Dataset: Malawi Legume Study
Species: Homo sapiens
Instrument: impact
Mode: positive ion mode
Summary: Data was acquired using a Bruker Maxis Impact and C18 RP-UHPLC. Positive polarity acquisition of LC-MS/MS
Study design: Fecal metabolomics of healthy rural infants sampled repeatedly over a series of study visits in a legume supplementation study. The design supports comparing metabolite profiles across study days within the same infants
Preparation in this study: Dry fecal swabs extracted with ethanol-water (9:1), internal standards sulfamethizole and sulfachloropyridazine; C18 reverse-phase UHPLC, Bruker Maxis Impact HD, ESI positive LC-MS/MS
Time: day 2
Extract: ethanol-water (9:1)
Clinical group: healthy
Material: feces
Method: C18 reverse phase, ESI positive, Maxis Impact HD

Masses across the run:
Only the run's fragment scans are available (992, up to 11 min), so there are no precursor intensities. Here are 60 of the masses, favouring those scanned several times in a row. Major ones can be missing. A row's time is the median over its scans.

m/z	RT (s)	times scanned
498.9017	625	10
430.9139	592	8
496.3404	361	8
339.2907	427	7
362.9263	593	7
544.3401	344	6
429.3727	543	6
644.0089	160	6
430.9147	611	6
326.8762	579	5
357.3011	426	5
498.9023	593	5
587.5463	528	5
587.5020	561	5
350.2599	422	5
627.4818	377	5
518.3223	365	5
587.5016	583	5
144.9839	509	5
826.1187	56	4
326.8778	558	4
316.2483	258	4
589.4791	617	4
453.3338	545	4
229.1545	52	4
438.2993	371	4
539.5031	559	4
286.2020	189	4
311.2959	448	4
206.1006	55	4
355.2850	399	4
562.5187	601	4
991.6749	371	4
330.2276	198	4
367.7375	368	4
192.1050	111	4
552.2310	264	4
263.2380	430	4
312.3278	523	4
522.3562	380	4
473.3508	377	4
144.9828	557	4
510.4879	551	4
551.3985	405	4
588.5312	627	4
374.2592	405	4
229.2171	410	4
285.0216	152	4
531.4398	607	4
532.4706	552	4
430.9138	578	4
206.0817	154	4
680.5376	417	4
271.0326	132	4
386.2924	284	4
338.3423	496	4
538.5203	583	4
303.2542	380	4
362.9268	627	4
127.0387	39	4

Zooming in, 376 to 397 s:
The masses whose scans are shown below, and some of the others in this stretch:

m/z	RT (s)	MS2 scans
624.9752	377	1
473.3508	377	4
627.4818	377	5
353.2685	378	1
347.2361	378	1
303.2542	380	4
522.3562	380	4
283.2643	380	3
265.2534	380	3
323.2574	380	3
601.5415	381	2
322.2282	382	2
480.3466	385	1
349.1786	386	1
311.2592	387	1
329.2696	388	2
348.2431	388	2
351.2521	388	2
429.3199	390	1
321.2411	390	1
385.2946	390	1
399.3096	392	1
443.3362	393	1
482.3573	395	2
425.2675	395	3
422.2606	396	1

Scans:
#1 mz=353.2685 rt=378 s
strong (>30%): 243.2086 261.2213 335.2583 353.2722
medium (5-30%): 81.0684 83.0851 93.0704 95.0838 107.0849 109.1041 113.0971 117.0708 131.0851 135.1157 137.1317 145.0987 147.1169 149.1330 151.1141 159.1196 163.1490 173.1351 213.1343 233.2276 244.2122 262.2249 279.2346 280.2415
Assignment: Neutral losses: H2O to 335.2583. Low-mass fragments fit 163.1490 C12H19+, 149.1330 C11H17+, 147.1169 C11H15+, 131.0851 C10H11+, 117.0708 C9H9+, 113.0971 C7H13O+, 93.0704 C7H9+, 83.0851 C6H11+.

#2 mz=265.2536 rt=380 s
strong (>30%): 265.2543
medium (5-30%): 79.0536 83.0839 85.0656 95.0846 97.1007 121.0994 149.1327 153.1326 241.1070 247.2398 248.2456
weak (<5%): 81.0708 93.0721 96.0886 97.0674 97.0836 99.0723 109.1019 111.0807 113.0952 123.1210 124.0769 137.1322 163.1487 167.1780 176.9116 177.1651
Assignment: Composition C18H33O+; not identified further.

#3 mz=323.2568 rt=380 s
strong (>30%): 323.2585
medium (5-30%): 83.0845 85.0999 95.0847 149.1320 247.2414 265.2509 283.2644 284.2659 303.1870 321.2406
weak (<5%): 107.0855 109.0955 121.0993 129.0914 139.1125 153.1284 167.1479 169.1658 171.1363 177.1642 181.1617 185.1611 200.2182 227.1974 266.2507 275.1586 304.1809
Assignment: Best ion formula, uncertain: C20H35O3+. Confidence 0.67.
Possible structures for C20H34O3 [M+H]+ (probability):
oxiren-2-yl (Z)-octadec-9-enoate, CCCCCCCCC=CCCCCCCCC(=O)OC1=CO1 8%
[(E)-dec-4-enoyl] (E)-dec-4-enoate, CCCCCC=CCCC(=O)OC(=O)CCC=CCCCCC 3%
other 89%
Peak formulas, by exact mass:
323.2585 C20H35O3+ (precursor)
265.2509 C18H33O+
247.2414 C18H31+
177.1642 C13H21+
153.1284 C10H17O+
149.1320 C11H17+
139.1125 C9H15O+
129.0914 C7H13O2+
107.0855 C8H11+
95.0847 C7H11+
85.0999 C6H13+
83.0845 C6H11+

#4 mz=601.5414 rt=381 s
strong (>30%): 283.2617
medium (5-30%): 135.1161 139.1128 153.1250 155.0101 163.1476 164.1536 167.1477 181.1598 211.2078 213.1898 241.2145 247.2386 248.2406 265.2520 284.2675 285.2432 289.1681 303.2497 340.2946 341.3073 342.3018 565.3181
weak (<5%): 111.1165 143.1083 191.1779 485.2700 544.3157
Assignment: Best ion formula, uncertain: C36H73O6+. Confidence 0.83.
Peak formulas, by exact mass:
341.3073 C21H41O3+
285.2432 C17H33O3+
283.2617 C18H35O2+
265.2520 C18H33O+
241.2145 C15H29O2+
181.1598 C12H21O+
163.1476 C12H19+
139.1128 C9H15O+
135.1161 C10H15+
111.1165 C8H15+

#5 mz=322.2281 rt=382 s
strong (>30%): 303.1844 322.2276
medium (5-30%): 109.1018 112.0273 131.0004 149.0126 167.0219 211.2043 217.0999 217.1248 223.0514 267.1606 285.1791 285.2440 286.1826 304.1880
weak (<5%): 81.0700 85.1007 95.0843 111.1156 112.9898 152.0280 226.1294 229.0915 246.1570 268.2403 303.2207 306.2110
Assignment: Low-mass fragments fit 111.1156 C8H15+, 109.1018 C8H13+, 85.1007 C6H13+, 81.0700 C6H9+.

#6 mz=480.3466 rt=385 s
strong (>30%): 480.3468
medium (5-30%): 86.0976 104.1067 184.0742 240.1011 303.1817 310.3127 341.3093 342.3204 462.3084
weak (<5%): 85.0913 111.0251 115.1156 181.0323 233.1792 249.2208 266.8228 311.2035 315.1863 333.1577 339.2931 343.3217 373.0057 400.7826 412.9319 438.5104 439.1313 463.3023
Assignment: Tentatively the lipid LPC O-16:1 (C24H50NO6P, [M+H]+).

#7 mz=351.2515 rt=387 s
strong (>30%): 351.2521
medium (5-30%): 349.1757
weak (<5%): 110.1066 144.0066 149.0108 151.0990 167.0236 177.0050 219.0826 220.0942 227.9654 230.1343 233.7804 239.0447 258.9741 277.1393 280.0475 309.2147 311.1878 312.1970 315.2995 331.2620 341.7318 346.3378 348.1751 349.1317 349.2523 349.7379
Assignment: Composition C19H36NaO4+; not identified further. This ion alone may not settle the call.

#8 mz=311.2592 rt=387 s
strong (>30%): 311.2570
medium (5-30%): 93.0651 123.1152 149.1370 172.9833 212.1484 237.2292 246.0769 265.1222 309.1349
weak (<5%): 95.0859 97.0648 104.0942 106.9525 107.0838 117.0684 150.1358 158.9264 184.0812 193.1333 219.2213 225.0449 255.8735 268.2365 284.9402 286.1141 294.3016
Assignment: Composition C19H35O3+; not identified further. A better scan would help confirm this.

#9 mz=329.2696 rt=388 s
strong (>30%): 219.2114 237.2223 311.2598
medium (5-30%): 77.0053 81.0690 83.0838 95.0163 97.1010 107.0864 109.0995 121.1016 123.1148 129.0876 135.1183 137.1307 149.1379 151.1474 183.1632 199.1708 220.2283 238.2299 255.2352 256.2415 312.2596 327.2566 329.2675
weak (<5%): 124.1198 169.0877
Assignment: Probably MG 16:1, C19H36O4, as [M+H]+. Confidence 0.74.
Peak formulas, by exact mass:
329.2675 C19H37O4+ (precursor)
311.2598 C19H35O3+
237.2223 C16H29O+
219.2114 C16H27+
199.1708 C12H23O2+
151.1474 C11H19+
121.1016 C9H13+
107.0864 C8H11+
97.1010 C7H13+
81.0690 C6H9+

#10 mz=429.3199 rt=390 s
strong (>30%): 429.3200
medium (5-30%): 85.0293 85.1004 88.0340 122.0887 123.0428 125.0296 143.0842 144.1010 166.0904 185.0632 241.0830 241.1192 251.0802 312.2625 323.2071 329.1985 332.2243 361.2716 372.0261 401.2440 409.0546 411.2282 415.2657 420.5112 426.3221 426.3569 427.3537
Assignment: Low-mass fragments fit 85.1004 C6H13+, 85.0293 C4H5O2+.

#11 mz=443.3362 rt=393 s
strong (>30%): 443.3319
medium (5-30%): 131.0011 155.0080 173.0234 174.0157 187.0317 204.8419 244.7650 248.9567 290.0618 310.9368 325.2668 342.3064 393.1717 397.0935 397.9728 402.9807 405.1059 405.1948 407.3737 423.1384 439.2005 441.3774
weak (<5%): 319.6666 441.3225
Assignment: Best ion formula, uncertain: C23H48NaO6+. This ion alone may not settle the call.

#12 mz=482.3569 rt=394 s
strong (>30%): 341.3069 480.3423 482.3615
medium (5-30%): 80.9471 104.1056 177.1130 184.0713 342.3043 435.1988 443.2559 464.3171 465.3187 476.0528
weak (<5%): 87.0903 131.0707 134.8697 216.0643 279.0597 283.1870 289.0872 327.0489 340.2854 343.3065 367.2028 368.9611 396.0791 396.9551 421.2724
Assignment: Composition C24H53NO6P+; not identified further. A better scan would help confirm this.

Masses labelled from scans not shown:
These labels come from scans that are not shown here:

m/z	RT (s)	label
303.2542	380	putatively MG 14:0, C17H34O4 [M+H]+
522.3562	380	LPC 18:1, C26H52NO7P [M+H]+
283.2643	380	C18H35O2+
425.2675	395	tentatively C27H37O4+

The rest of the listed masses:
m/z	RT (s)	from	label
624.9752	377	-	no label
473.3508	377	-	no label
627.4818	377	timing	probably [2M+Na]+ of the molecule that gives 303.2542 (putatively MG 14:0)
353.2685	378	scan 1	no label
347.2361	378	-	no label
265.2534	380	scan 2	probably C18H33O+
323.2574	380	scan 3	tentatively C20H35O3+
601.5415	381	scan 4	tentatively C36H73O6+
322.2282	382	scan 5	no label
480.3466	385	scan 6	tentatively LPC O-16:1, C24H50NO6P [M+H]+
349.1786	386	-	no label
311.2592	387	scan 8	probably C19H35O3+
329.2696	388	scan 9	likely MG 16:1, C19H36O4 [M+H]+
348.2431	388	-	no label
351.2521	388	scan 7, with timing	probably [M+Na]+ of the molecule that gives 329.2696 (likely MG 16:1)
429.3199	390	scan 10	no label
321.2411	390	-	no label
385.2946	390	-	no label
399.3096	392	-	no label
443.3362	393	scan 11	tentatively C23H48NaO6+
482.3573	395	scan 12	probably C24H53NO6P+
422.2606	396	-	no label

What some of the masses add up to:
- At 380 s, 2 masses probably come from one molecule, putatively MG 14:0 (C17H34O4): 303.2542 [M+H]+ and 627.4818 [2M+Na]+.
- At 388 s, 2 masses probably come from one molecule, likely MG 16:1 (C19H36O4): 329.2696 [M+H]+ and 351.2521 [M+Na]+.